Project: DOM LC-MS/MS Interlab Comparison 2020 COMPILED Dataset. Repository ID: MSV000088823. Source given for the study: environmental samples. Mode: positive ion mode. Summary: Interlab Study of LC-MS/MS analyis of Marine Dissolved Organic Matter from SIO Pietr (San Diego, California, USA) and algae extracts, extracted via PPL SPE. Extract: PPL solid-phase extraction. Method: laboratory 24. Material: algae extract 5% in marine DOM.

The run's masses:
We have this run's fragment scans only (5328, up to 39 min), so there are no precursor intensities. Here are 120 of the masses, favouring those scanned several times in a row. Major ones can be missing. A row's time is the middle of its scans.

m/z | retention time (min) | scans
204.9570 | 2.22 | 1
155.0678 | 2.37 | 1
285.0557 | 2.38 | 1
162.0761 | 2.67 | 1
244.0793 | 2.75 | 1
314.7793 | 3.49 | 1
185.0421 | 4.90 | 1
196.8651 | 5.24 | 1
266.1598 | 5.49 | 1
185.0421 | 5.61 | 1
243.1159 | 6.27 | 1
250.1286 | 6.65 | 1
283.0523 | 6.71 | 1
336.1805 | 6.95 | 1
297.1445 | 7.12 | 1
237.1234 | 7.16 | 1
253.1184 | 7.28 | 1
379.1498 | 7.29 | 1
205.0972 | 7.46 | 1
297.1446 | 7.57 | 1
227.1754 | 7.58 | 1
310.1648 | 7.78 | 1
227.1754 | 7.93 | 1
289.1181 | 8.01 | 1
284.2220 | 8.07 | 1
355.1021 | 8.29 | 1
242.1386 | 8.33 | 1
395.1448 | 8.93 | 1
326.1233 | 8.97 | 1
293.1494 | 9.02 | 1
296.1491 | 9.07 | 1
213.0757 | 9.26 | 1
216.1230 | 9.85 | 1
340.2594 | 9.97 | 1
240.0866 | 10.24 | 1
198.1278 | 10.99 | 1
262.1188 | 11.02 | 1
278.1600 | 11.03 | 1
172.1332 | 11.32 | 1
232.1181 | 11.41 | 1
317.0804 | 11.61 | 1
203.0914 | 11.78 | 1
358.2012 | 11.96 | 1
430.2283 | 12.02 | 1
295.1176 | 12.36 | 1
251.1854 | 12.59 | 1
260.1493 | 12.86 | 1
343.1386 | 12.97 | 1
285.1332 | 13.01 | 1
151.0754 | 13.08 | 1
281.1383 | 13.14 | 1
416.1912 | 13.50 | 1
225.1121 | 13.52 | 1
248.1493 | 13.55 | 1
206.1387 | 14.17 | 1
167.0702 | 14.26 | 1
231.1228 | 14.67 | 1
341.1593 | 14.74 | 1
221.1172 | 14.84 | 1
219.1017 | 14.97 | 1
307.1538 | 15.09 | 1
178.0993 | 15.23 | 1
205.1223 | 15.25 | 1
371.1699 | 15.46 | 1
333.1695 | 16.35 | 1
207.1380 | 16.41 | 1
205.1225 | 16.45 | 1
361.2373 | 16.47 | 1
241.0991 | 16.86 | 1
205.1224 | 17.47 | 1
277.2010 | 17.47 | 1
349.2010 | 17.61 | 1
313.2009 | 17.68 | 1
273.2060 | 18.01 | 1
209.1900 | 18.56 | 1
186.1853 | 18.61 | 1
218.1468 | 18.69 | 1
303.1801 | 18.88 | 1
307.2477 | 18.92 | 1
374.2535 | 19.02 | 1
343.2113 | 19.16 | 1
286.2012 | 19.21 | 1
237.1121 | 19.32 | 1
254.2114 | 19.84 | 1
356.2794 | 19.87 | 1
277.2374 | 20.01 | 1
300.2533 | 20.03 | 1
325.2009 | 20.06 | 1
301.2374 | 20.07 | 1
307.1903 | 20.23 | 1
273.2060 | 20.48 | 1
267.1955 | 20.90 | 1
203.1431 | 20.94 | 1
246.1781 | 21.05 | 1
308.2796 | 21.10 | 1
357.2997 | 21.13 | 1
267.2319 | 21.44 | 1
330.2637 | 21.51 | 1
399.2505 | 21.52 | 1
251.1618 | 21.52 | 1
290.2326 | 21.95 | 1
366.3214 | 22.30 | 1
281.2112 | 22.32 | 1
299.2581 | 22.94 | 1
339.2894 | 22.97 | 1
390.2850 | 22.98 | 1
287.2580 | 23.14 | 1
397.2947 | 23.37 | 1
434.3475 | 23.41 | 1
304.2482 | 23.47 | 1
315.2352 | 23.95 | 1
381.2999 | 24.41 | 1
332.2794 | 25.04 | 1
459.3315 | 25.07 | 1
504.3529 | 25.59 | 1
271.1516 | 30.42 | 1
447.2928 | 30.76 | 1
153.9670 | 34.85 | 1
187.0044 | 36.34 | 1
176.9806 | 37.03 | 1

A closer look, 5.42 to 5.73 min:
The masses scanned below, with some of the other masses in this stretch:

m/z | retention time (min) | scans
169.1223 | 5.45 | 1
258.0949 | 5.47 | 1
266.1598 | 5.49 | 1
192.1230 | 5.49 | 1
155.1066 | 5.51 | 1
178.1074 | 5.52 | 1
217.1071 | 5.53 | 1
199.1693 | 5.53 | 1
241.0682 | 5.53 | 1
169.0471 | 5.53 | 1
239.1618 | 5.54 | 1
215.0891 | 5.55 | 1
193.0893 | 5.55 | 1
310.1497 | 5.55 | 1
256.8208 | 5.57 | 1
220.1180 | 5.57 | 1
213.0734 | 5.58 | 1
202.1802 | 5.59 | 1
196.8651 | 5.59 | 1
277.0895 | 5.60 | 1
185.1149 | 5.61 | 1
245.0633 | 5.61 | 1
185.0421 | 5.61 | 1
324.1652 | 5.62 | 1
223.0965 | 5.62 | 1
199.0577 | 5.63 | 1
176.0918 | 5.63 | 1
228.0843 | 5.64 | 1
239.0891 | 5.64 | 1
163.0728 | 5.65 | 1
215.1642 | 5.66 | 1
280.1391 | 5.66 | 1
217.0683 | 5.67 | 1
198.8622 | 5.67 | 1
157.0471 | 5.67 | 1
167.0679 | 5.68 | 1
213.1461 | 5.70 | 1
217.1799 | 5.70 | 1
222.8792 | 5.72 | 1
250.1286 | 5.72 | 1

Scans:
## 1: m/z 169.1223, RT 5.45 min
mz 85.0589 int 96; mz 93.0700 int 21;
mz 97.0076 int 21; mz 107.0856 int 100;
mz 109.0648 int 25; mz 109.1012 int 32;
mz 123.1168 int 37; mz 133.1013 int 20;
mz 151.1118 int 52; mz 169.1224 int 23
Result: C10H17O2+; most likely C10H16O2 as [M+H]+. No structure assigned.
Peak assignments: 93.0700 C7H9+; 107.0856 C8H11+; 109.0648 C7H9O+; 109.1012 C8H13+; 123.1168 C9H15+; 133.1013 C10H13+; 151.1118 C10H15O+; 169.1224 precursor

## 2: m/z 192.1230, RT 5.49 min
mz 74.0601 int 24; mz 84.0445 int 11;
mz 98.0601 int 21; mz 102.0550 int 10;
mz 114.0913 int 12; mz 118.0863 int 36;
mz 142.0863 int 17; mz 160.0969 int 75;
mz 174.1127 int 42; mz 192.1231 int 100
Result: C8H18NO4+; most likely C8H17NO4 as [M+H]+. No structure assigned.
Peak assignments: 74.0601 C3H8NO+; 84.0445 C4H6NO+; 98.0601 C5H8NO+; 102.0550 C4H8NO2+; 114.0913 C6H12NO+; 118.0863 C5H12NO2+; 142.0863 C7H12NO2+; 160.0969 C7H14NO3+; 174.1127 C8H16NO3+; 192.1231 precursor

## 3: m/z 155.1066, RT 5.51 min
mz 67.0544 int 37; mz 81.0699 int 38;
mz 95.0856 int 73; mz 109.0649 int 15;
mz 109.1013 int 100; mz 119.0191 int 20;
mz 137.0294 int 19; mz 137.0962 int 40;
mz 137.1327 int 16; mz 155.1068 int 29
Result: C9H15O2+; most likely C9H14O2 as [M+H]+. No structure assigned.
Peak assignments: 67.0544 C5H7+; 81.0699 C6H9+; 95.0856 C7H11+; 109.0649 C7H9O+; 109.1013 C8H13+; 137.0962 C9H13O+; 155.1068 precursor
Candidates for C9H14O2 [M+H]+, with the chance of each: 0.18 5-pent-1-enyloxolan-2-one, CCCC=CC1CCC(=O)O1; 0.82 something else

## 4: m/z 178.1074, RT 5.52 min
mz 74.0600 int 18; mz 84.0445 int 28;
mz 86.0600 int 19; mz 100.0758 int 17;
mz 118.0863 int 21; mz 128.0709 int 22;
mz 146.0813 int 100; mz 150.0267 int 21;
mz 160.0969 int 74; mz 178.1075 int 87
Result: C7H16NO4+; most likely C7H15NO4 as [M+H]+. No structure assigned. Class: Organooxygen compounds.
Peak assignments: 74.0600 C3H8NO+; 84.0445 C4H6NO+; 86.0600 C4H8NO+; 100.0758 C5H10NO+; 118.0863 C5H12NO2+; 128.0709 C6H10NO2+; 146.0813 C6H12NO3+; 160.0969 C7H14NO3+; 178.1075 precursor

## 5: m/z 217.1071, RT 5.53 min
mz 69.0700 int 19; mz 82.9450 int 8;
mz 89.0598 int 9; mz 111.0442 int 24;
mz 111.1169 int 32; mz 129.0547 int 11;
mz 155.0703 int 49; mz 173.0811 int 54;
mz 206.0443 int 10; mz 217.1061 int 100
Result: C10H17O5+; most likely C10H16O5 as [M+H]+. No structure assigned.
Peak assignments: 69.0700 C5H9+; 89.0598 C4H9O2+; 111.0442 C6H7O2+; 111.1169 C8H15+; 129.0547 C6H9O3+; 155.0703 C8H11O3+; 173.0811 C8H13O4+; 217.1061 precursor
Candidates, with the chance of each: 0.32 Lactone G (AA-DEG), O=C1CCCCC(=O)OCCOCCO1 as [M+H]+; 0.08 bis(2-hydroxyethyl) hexanedioate, O=C(CCCCC(=O)OCCO)OCCO as [M+H-H2O]+; 0.60 something else

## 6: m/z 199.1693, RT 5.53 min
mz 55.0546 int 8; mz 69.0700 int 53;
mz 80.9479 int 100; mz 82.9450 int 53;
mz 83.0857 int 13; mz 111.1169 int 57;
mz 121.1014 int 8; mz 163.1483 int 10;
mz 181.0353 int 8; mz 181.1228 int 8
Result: Ion formula C12H23O2+; adduct and structure open.

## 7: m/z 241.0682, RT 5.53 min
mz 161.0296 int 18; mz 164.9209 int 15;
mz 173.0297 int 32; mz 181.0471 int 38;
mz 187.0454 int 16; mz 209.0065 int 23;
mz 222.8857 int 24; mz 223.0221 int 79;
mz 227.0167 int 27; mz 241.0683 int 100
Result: Ion formula C9H14NaO6+; adduct and structure open.

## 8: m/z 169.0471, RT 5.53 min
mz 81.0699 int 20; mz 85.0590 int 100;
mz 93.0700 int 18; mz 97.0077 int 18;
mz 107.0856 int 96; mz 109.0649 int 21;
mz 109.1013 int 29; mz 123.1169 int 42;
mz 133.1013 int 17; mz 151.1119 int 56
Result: Ion formula probably C6H10NaO4+. Some main peaks are unassigned, so the spectrum may be mixed.

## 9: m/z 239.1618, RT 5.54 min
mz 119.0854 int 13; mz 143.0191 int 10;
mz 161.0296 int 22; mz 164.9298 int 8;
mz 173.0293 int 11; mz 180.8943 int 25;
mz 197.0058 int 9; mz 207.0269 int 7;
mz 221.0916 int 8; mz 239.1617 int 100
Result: Ion formula probably C12H24NaO3+. This ion alone may not settle the call.

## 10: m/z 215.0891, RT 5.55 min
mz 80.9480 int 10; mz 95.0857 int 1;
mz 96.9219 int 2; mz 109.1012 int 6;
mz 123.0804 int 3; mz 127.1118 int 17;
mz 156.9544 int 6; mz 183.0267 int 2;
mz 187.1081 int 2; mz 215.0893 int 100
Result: Ion formula probably C8H16NaO5+. The call may need more than this one scan.
Peak assignments: 95.0857 C7H11+; 123.0804 C8H11O+; 215.0893 precursor

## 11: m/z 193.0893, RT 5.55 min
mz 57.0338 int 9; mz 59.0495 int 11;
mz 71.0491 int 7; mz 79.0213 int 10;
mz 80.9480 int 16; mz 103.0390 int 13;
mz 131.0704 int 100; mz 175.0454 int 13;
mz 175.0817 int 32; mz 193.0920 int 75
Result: Small ions: 131.0704 C6H11O3+, 103.0390 C4H7O3+, 71.0491 C4H7O+, 59.0495 C3H7O+, 57.0338 C3H5O+.

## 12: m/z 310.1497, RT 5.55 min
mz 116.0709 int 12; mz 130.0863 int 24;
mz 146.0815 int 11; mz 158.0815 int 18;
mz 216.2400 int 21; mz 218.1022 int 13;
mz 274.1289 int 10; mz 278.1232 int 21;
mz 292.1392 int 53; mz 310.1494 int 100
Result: C12H24NO8+; most likely C12H23NO8 as [M+H]+. No structure assigned. Class: Organooxygen compounds.
Peak assignments: 116.0709 C5H10NO2+; 130.0863 C6H12NO2+; 146.0815 C6H12NO3+; 158.0815 C7H12NO3+; 218.1022 C9H16NO5+; 274.1289 C12H20NO6+; 278.1232 C11H20NO7+; 292.1392 C12H22NO7+; 310.1494 precursor

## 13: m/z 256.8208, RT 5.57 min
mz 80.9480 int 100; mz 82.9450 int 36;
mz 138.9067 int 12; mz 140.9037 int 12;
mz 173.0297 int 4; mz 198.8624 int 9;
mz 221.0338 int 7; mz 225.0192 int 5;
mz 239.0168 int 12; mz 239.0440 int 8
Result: Reads as inorganic or metal-containing ion.

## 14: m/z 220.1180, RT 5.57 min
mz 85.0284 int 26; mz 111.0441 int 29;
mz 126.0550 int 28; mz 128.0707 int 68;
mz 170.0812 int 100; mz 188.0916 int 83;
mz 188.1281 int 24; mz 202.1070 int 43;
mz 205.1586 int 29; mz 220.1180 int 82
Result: C9H18NO5+; most likely C9H17NO5 as [M+H]+. No structure assigned. Class: Organooxygen compounds.
Peak assignments: 85.0284 C4H5O2+; 111.0441 C6H7O2+; 126.0550 C6H8NO2+; 128.0707 C6H10NO2+; 170.0812 C8H12NO3+; 188.0916 C8H14NO4+; 202.1070 C9H16NO4+; 220.1180 precursor

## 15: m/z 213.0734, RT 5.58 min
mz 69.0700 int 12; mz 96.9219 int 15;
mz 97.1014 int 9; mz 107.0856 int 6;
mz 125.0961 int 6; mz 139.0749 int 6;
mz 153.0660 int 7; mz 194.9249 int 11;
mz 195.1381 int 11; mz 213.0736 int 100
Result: Ion formula probably C8H14NaO5+.

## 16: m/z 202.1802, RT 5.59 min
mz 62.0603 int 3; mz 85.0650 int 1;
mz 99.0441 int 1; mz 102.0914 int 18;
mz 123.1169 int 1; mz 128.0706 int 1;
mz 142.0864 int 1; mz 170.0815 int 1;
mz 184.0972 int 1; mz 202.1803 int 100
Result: Ion formula probably C11H24NO2+. This ion alone may not settle the call.
Peak assignments: 85.0650 C5H9O+; 99.0441 C5H7O2+; 123.1169 C9H15+; 202.1803 precursor

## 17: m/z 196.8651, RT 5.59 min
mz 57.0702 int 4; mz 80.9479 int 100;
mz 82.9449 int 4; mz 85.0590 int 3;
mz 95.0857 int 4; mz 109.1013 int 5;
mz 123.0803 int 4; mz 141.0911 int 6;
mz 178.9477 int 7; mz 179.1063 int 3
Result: Unassigned.

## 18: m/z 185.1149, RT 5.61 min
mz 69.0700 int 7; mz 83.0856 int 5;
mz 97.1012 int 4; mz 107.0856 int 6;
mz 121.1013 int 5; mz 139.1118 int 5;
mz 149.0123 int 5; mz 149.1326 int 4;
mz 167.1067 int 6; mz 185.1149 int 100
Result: Ion formula probably C8H18NaO3+. A better scan would help confirm this.

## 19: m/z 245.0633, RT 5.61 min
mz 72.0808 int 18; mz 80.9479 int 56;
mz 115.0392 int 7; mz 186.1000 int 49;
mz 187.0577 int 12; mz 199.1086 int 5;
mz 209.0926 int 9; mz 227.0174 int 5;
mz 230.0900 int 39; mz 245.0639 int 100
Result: Small ions: 115.0392 C5H7O3+.

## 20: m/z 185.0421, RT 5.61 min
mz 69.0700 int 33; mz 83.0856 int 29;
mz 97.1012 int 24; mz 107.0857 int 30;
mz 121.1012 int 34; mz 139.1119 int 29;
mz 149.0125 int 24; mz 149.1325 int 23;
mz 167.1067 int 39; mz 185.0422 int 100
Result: Ion formula C6H10NaO5+; adduct and structure open.

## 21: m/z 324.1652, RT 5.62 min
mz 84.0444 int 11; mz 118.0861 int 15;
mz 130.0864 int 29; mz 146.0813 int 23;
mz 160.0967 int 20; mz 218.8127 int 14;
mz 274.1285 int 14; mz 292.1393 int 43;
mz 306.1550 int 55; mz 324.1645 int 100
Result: C13H26NO8+; most likely C13H25NO8 as [M+H]+. No structure assigned.
Peak assignments: 84.0444 C4H6NO+; 118.0861 C5H12NO2+; 130.0864 C6H12NO2+; 146.0813 C6H12NO3+; 160.0967 C7H14NO3+; 274.1285 C12H20NO6+; 292.1393 C12H22NO7+; 306.1550 C13H24NO7+; 324.1645 precursor

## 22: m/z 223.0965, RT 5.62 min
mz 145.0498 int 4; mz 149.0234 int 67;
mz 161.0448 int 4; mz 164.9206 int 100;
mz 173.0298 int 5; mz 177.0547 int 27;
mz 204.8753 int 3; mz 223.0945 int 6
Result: Ion formula C12H15O4+; adduct and structure open. Some main peaks are unassigned, so the spectrum may be mixed.

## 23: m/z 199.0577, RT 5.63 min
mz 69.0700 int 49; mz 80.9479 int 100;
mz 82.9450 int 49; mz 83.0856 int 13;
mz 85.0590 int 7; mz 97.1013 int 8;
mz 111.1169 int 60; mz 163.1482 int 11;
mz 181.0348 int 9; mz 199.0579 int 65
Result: Ion formula probably C7H12NaO5+. Some main peaks are unassigned, so the spectrum may be mixed.

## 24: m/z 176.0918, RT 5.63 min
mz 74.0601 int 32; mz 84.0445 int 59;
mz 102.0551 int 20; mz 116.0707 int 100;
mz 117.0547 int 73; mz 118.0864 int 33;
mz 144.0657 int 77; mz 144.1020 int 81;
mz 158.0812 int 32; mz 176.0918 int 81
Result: C7H14NO4+; most likely C7H13NO4 as [M+H]+. No structure assigned. Class: Carboxylic acids and derivatives.
Peak assignments: 74.0601 C3H8NO+; 84.0445 C4H6NO+; 102.0551 C4H8NO2+; 116.0707 C5H10NO2+; 117.0547 C5H9O3+; 118.0864 C5H12NO2+; 144.0657 C6H10NO3+; 158.0812 C7H12NO3+; 176.0918 precursor

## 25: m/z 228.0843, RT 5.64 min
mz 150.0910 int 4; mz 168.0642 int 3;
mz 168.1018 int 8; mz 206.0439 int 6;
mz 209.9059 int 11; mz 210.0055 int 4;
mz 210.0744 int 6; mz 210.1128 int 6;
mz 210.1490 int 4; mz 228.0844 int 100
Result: Ion formula probably C8H15NNaO5+. The call may need more than this one scan.

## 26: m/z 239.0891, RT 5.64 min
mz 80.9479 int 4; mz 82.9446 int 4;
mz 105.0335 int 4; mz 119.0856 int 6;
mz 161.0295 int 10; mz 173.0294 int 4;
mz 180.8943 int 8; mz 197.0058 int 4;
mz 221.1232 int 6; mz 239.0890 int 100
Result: Ion formula probably C10H16NaO5+. This ion alone may not settle the call.

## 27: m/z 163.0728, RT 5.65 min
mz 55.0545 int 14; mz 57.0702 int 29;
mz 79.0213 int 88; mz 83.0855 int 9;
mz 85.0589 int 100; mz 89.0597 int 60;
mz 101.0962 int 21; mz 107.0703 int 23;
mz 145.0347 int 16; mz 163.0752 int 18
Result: C10H11O2+; most likely C10H10O2 as [M+H]+. No structure assigned. Some main peaks are unassigned, so the spectrum may be mixed.

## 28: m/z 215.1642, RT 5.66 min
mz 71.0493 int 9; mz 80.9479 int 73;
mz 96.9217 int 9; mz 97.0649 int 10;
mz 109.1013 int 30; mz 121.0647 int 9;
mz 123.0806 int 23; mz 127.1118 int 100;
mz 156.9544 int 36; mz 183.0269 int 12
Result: Ion formula probably C12H23O3+.

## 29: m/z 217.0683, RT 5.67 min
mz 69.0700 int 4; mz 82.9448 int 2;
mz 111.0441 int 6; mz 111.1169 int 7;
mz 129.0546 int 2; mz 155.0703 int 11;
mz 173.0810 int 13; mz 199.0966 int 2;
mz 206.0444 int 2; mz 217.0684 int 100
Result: Ion formula probably C7H14NaO6+. May be an in-source fragment.

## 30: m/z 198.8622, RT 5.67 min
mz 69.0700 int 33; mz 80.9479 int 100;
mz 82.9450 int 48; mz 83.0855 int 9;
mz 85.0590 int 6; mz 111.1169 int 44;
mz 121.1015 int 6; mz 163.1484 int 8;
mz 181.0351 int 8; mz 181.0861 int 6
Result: No confident match or formula.

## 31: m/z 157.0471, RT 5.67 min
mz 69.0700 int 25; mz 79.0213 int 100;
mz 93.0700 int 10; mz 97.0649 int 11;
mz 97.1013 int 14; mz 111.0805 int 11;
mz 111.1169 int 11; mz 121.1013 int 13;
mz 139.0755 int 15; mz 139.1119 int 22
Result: Ion formula probably C5H10NaO4+. Some main peaks are unassigned, so the spectrum may be mixed.

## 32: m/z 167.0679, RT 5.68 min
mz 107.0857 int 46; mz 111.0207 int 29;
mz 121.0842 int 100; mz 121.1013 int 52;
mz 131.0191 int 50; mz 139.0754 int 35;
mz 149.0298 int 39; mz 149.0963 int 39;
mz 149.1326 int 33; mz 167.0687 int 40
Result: Unknown.

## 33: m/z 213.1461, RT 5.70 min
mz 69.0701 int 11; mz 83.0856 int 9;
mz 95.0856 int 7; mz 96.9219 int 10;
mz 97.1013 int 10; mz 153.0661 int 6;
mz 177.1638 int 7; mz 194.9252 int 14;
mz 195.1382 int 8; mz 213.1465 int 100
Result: Ion formula probably C10H22NaO3+. This ion alone may not settle the call.

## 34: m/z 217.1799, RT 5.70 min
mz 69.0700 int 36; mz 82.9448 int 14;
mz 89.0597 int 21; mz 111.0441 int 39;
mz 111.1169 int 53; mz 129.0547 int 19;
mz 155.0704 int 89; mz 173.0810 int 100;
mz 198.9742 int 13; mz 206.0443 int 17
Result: C12H25O3+; most likely C12H24O3 as [M+H]+. No structure assigned.

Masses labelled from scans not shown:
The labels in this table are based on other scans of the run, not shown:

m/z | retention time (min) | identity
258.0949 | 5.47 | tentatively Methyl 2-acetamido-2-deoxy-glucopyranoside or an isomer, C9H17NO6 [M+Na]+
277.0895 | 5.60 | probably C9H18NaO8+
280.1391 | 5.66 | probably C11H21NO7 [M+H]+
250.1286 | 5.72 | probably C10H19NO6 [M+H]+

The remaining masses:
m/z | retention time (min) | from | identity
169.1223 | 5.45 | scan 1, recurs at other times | probably C10H16O2 [M+H]+ (perhaps background, or a peak's tail)
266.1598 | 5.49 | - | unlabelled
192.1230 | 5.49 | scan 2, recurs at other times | probably C8H17NO4 [M+H]+ (perhaps background, or a peak's tail)
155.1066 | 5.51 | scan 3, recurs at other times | probably C9H14O2 [M+H]+ (perhaps background, or a peak's tail)
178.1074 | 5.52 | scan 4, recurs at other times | probably C7H15NO4 [M+H]+ (perhaps background, or a peak's tail)
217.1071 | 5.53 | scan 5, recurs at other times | probably C10H16O5 [M+H]+ (perhaps background, or a peak's tail)
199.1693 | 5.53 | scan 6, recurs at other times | probably C12H23O2+ (perhaps background, or a peak's tail)
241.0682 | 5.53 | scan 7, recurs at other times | probably C9H14NaO6+ (perhaps background, or a peak's tail)
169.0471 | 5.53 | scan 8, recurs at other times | tentatively C6H10NaO4+ (the spectrum may be mixed) (perhaps background, or a peak's tail)
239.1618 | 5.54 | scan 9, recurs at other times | tentatively C12H24NaO3+ (perhaps background, or a peak's tail)
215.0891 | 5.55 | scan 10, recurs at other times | tentatively C8H16NaO5+ (perhaps background, or a peak's tail)
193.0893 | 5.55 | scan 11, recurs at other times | unlabelled (perhaps background, or a peak's tail)
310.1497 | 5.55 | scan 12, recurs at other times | probably C12H23NO8 [M+H]+ (perhaps background, or a peak's tail)
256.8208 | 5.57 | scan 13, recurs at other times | probably an inorganic or metal-containing ion (perhaps background, or a peak's tail)
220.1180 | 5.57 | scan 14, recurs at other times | probably C9H17NO5 [M+H]+ (perhaps background, or a peak's tail)
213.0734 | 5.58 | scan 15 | tentatively C8H14NaO5+
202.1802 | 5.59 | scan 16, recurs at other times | tentatively C11H24NO2+ (perhaps background, or a peak's tail)
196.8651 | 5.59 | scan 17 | unlabelled
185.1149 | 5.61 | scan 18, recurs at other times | tentatively C8H18NaO3+ (perhaps background, or a peak's tail)
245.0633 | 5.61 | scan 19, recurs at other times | unlabelled (perhaps background, or a peak's tail)
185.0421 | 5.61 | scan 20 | probably C6H10NaO5+
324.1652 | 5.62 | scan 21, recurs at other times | probably C13H25NO8 [M+H]+ (perhaps background, or a peak's tail)
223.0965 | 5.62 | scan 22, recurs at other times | probably C12H15O4+ (the spectrum may be mixed) (perhaps background, or a peak's tail)
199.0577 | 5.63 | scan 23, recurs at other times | tentatively C7H12NaO5+ (the spectrum may be mixed) (perhaps background, or a peak's tail)
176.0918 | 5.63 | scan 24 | probably C7H13NO4 [M+H]+
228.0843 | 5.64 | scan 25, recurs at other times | tentatively C8H15NNaO5+ (perhaps background, or a peak's tail)
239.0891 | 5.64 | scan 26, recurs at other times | tentatively C10H16NaO5+ (perhaps background, or a peak's tail)
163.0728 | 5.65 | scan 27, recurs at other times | probably C10H10O2 [M+H]+ (the spectrum may be mixed) (perhaps background, or a peak's tail)
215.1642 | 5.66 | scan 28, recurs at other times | tentatively C12H23O3+ (perhaps background, or a peak's tail)
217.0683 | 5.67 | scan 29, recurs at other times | tentatively C7H14NaO6+ (perhaps background, or a peak's tail)
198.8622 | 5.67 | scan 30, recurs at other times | unlabelled (perhaps background, or a peak's tail)
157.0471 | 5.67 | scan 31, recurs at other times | tentatively C5H10NaO4+ (the spectrum may be mixed) (perhaps background, or a peak's tail)
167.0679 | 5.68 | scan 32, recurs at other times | unlabelled (perhaps background, or a peak's tail)
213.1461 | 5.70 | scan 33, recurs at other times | tentatively C10H22NaO3+ (perhaps background, or a peak's tail)
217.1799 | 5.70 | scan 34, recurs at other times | probably C12H24O3 [M+H]+ (perhaps background, or a peak's tail)
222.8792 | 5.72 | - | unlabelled